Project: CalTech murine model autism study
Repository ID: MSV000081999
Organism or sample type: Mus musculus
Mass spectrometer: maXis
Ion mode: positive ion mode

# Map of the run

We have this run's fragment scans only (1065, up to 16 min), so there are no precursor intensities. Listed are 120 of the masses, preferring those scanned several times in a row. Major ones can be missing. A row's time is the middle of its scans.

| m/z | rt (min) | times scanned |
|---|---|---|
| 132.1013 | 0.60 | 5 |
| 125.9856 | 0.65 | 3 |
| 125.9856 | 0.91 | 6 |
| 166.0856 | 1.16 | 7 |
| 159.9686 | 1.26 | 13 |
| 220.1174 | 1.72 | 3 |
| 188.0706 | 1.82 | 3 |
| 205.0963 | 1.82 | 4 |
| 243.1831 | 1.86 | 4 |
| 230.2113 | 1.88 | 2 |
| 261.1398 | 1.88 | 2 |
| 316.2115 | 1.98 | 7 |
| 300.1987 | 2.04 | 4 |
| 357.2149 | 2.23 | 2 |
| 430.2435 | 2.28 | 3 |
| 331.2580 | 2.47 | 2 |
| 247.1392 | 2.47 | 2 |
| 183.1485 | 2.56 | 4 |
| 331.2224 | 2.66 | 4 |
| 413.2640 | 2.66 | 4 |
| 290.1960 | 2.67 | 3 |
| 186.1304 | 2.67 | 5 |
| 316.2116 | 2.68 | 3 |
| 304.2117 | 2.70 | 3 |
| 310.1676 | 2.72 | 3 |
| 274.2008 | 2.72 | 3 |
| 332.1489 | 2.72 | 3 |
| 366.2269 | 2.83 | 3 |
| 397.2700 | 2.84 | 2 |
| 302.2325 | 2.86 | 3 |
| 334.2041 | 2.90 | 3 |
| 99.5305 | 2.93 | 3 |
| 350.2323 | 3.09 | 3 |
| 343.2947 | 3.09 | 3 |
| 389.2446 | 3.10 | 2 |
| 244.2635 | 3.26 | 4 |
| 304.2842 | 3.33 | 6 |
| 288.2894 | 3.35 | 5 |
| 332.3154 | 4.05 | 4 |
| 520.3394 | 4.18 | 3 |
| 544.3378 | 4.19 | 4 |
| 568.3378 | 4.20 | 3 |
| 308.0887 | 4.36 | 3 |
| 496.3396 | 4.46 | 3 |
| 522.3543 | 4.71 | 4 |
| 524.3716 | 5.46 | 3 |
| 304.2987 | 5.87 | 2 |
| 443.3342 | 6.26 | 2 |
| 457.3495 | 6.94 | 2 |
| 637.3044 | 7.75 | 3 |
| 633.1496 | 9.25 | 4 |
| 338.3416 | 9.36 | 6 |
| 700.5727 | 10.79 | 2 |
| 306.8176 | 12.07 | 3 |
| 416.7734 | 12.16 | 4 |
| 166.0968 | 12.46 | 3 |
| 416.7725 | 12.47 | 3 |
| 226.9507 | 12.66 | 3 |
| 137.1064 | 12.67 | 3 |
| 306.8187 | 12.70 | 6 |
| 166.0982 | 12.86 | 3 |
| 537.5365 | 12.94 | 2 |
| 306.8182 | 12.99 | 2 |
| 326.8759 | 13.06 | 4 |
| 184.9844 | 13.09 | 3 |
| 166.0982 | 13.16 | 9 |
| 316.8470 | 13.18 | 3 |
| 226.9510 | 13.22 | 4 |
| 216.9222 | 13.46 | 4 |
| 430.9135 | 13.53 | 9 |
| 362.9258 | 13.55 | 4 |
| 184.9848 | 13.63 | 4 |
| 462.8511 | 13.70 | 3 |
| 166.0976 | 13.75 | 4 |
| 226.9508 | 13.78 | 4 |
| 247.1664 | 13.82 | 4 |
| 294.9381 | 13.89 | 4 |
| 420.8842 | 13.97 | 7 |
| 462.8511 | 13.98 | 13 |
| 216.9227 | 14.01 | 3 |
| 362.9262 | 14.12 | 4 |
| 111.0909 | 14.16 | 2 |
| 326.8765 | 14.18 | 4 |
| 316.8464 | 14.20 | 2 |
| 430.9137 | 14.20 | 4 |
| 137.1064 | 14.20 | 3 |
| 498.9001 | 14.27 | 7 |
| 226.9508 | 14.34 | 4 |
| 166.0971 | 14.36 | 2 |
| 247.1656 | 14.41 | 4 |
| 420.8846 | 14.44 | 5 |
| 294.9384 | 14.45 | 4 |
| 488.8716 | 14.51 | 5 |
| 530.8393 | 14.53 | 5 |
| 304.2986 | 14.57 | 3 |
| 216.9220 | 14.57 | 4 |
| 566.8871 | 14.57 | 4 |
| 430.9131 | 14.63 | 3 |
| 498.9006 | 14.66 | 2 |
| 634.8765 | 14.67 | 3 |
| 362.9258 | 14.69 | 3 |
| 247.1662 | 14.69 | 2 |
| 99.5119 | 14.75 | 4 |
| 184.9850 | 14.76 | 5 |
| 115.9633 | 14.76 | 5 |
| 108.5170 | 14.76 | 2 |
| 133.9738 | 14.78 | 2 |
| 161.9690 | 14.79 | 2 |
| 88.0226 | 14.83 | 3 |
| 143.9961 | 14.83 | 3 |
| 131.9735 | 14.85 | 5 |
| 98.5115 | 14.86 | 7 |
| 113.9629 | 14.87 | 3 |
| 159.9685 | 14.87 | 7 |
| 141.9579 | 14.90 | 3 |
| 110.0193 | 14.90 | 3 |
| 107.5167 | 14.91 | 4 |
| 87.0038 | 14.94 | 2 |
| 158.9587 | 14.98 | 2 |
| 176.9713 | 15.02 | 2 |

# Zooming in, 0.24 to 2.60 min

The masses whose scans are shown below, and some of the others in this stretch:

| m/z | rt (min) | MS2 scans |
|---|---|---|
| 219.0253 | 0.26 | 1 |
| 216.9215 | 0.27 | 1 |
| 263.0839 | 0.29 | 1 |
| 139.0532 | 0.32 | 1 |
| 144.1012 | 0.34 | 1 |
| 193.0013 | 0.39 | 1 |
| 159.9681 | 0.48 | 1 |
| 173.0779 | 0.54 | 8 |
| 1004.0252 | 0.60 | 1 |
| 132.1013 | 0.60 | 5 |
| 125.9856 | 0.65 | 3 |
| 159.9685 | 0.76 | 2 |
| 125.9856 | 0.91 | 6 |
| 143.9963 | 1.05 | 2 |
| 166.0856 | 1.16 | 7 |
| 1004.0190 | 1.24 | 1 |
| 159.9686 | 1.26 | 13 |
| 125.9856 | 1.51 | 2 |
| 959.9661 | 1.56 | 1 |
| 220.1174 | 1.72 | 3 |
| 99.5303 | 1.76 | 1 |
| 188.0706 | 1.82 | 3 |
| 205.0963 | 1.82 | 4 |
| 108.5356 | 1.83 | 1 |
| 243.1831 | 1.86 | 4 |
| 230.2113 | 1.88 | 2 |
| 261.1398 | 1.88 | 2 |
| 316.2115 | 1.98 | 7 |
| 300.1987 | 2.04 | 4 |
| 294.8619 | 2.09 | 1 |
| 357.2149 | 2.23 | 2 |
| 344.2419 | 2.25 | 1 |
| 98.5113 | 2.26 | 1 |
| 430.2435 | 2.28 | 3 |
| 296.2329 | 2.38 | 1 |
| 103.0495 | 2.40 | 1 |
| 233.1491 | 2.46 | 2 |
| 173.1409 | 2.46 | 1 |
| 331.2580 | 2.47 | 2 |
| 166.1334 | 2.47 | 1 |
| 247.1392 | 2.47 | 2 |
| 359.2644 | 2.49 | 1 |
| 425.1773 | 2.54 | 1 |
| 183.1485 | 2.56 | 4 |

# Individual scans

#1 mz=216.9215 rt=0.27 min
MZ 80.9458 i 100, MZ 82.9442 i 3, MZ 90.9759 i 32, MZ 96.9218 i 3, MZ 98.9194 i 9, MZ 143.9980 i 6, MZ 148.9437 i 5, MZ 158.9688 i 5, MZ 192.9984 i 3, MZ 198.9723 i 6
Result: Probably not a sample metabolite as such: salt cluster ion, C2O2ClF3Na3+.

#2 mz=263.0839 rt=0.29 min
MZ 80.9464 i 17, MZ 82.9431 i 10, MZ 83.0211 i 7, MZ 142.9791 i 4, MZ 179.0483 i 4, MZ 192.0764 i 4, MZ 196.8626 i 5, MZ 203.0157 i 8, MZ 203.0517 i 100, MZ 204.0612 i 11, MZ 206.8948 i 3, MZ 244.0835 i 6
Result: Tentative formulas, best first: C13H15N2O2S+ 0.44.

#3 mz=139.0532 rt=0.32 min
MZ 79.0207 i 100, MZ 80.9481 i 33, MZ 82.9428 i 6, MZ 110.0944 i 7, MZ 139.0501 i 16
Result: Likely formula C3H10N2O2S ([M+H]+, ion C3H11N2O2S+).
Peak formulas, by exact mass: 79.0207 C2H7OS+ (loss of CH4N2O)

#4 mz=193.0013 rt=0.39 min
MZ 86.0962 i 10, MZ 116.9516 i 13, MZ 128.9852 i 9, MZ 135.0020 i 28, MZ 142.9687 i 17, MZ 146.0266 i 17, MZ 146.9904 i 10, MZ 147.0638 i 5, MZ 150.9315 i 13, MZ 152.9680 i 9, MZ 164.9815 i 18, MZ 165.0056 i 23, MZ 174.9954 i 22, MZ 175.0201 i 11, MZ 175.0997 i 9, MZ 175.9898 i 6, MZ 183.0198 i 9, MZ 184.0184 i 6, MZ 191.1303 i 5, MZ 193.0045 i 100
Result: Mass differences fit CO to 165.0056, CH2O2 + H2O to 128.9852.

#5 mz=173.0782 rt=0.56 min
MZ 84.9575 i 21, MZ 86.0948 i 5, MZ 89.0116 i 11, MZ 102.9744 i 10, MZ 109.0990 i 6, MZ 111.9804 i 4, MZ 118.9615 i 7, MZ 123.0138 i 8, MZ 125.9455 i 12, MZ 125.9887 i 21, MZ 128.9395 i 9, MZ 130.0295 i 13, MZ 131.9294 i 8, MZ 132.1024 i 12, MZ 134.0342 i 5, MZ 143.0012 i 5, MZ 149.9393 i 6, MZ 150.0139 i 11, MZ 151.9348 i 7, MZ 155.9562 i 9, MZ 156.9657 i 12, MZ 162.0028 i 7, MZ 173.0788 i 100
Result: Likely inorganic or metal-containing ion. A better scan would help confirm this.

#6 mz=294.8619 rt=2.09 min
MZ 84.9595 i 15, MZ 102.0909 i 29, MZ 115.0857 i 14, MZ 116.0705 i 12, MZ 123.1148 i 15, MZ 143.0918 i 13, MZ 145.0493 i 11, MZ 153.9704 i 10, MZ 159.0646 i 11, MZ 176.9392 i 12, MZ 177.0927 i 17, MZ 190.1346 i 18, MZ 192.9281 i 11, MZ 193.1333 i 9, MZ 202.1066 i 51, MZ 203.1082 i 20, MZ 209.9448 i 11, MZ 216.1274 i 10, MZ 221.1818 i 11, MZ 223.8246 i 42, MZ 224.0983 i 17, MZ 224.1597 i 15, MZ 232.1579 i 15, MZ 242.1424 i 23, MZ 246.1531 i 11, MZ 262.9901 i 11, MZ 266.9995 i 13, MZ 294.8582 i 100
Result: Not annotated.

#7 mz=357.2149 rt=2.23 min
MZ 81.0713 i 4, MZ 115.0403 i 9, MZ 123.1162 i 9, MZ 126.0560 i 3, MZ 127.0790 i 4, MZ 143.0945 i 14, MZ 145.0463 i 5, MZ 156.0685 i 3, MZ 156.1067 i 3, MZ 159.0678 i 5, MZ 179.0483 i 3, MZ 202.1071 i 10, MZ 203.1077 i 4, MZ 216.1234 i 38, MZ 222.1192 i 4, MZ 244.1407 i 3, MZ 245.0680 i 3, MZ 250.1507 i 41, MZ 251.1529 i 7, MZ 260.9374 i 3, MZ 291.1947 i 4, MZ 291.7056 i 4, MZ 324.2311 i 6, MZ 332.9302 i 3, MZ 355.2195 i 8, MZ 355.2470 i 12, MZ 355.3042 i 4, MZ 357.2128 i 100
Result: Unassigned.

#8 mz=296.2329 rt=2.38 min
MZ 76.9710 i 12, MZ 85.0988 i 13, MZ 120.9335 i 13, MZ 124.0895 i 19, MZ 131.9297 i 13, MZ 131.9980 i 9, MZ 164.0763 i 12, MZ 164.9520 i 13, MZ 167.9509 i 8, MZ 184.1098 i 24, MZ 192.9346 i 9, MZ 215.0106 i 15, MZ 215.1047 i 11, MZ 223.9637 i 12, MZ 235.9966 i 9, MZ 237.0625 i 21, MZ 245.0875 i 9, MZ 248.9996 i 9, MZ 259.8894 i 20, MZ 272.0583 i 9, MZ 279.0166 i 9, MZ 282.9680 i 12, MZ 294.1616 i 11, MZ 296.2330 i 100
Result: Composition C16H30N3O2+; not identified further. A better scan would help confirm this.

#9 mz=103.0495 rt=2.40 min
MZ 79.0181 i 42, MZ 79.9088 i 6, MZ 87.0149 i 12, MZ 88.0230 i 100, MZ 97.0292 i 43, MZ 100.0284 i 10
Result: Tentative composition C3H7N2O2+. A better scan would help confirm this. Much of the strong signal is not assigned to this ion.

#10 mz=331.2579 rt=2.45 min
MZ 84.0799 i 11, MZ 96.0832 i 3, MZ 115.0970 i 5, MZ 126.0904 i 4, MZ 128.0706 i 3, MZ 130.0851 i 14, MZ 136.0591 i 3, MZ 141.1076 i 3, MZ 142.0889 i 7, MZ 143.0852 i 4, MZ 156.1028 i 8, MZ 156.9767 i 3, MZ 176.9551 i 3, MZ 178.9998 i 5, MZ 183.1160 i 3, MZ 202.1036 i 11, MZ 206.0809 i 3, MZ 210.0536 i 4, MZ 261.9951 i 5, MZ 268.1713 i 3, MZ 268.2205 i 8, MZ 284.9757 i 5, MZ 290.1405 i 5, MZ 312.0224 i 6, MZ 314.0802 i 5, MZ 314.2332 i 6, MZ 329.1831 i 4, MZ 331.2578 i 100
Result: Composition C17H35N2O4+; not identified further. A better scan would help confirm this.

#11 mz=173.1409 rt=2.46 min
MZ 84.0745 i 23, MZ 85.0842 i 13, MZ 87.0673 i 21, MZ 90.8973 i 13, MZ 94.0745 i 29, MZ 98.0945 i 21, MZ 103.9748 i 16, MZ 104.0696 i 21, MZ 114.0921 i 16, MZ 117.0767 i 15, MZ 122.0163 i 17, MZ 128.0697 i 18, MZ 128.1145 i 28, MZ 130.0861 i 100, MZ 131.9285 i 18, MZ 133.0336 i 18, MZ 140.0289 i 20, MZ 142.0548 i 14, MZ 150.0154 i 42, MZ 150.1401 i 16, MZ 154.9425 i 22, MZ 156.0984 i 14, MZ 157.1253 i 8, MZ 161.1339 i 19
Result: Not annotated.

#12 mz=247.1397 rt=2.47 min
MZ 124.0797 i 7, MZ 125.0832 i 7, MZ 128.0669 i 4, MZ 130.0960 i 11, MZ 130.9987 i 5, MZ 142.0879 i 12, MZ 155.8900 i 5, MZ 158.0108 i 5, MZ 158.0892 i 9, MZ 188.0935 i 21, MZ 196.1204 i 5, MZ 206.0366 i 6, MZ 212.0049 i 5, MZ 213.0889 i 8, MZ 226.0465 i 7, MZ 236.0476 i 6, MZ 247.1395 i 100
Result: Tentative composition C9H19N4O4+. A better scan would help confirm this.

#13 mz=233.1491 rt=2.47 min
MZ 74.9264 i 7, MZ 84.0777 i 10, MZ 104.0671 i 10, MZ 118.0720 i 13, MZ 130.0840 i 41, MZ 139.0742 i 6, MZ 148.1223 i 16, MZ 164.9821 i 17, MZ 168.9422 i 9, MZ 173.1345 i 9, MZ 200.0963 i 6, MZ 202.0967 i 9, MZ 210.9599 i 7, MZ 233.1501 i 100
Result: Likely formula C10H20N2O4 ([M+H]+, ion C10H21N2O4+).

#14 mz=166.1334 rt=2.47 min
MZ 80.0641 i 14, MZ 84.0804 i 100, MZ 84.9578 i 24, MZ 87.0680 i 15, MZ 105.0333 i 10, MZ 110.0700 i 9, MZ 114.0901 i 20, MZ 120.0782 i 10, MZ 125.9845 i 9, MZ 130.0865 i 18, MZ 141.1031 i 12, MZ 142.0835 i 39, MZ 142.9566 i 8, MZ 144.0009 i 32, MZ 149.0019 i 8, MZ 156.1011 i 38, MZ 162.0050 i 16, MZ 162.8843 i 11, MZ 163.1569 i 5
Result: Tentative composition C9H16N3+. Much of the strong signal is not assigned to this ion.

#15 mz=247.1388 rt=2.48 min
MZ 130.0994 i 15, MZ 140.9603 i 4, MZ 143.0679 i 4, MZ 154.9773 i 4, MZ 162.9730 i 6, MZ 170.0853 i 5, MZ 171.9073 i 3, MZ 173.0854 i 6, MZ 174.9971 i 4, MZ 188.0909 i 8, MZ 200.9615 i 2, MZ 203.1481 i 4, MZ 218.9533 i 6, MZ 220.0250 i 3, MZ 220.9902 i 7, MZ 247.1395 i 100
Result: Composition C9H19N4O4+; not identified further. A better scan would help confirm this.

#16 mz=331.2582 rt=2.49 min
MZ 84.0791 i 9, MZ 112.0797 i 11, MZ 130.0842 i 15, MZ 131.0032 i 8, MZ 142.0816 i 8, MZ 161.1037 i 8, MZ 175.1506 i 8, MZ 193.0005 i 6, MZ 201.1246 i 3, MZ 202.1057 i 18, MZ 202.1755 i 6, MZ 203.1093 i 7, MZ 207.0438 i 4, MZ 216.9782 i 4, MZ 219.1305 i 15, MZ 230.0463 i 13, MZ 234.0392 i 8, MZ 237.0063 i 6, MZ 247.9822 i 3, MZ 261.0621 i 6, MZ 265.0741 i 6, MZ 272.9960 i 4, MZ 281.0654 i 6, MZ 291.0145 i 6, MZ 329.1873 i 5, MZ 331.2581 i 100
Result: Composition C17H35N2O4+; not identified further. A better scan would help confirm this.

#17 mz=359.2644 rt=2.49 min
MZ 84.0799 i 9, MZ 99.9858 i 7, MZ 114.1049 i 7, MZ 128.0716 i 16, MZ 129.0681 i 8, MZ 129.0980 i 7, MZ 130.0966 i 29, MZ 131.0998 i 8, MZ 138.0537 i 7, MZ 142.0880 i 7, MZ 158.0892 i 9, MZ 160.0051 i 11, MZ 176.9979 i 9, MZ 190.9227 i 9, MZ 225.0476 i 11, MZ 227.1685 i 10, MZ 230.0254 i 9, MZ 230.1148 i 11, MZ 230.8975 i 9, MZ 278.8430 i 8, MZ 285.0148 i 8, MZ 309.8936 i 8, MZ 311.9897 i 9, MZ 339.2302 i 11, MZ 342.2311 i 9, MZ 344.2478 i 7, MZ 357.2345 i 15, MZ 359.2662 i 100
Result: No confident match or formula.

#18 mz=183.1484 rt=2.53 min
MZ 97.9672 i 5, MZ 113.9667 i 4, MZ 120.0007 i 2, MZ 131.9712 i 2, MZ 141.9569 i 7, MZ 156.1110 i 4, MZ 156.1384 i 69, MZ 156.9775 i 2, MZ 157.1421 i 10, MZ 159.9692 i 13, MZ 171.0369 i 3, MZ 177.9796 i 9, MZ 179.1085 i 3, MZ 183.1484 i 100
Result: Likely formula C10H18N2O ([M+H]+, ion C10H19N2O+). A better scan would help confirm this.
Peak formulas, by exact mass: 156.1384 C9H18NO+ (loss of HCN) | 183.1484 precursor

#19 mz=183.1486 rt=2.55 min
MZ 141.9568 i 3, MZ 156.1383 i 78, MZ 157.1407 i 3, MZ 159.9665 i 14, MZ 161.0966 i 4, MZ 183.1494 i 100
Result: Likely formula C10H18N2O ([M+H]+, ion C10H19N2O+). A better scan would help confirm this.
Peak formulas, by exact mass: 156.1383 C9H18NO+ (loss of HCN) | 183.1494 precursor

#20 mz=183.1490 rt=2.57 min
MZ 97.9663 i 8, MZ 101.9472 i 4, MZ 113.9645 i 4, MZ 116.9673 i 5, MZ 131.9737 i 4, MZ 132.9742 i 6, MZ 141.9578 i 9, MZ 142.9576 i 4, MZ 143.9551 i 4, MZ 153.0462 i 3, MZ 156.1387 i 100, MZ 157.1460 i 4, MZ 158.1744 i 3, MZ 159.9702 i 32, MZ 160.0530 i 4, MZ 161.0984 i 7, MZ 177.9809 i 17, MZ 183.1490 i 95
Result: Likely formula C10H18N2O ([M+H]+, ion C10H19N2O+).
Peak formulas, by exact mass: 156.1387 C9H18NO+ (loss of HCN) | 183.1490 precursor

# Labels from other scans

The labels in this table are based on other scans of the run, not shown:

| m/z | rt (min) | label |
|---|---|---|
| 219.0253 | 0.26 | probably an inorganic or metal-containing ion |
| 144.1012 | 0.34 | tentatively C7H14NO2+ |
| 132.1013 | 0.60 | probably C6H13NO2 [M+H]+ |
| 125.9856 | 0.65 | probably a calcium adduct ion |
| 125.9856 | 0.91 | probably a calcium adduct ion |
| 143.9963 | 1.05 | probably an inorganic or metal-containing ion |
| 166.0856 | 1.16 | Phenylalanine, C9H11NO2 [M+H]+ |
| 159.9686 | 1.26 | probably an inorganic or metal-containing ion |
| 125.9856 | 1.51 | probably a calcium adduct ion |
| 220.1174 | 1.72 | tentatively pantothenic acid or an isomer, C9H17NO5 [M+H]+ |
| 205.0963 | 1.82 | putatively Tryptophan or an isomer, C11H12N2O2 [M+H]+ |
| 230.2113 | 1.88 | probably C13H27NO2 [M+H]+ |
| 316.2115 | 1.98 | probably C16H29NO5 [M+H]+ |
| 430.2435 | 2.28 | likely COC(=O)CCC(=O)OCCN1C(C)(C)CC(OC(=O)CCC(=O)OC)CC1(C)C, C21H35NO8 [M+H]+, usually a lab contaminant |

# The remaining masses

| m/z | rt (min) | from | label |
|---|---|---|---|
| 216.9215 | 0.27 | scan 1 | probably a salt cluster ion |
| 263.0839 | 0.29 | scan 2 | unknown |
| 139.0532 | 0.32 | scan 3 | probably C3H10N2O2S [M+H]+ |
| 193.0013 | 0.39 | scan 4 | unknown |
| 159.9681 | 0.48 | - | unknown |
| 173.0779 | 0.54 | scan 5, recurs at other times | probably an inorganic or metal-containing ion (perhaps background, or a peak's tail) |
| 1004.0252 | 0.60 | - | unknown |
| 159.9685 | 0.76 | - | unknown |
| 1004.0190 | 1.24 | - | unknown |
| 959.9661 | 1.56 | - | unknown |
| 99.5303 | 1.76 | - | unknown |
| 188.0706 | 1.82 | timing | probably [M+H-NH3]+ of the molecule that gives 205.0963 (putatively Tryptophan or an isomer) |
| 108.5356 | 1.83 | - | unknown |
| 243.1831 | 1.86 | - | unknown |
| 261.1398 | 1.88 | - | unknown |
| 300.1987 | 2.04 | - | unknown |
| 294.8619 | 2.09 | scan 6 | unknown |
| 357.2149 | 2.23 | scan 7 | unknown |
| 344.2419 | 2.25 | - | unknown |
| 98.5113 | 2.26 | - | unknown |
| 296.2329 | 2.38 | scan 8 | probably C16H30N3O2+ |
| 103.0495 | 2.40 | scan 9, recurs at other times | tentatively C3H7N2O2+ (the spectrum may be mixed) (perhaps background, or a peak's tail) |
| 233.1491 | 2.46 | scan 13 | probably C10H20N2O4 [M+H]+ |
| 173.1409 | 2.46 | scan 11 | unknown |
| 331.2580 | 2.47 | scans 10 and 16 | probably C17H35N2O4+ |
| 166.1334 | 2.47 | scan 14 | tentatively C9H16N3+ (the spectrum may be mixed) |
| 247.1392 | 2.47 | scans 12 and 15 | tentatively C9H19N4O4+ |
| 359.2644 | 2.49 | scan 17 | unknown |
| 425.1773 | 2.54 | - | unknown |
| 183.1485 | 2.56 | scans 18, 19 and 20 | probably C10H18N2O [M+H]+ |

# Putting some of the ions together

- At 1.82 min, 2 masses probably come from one molecule, putatively Tryptophan or an isomer (C11H12N2O2): 205.0963 [M+H]+ and 188.0706 [M+H-NH3]+.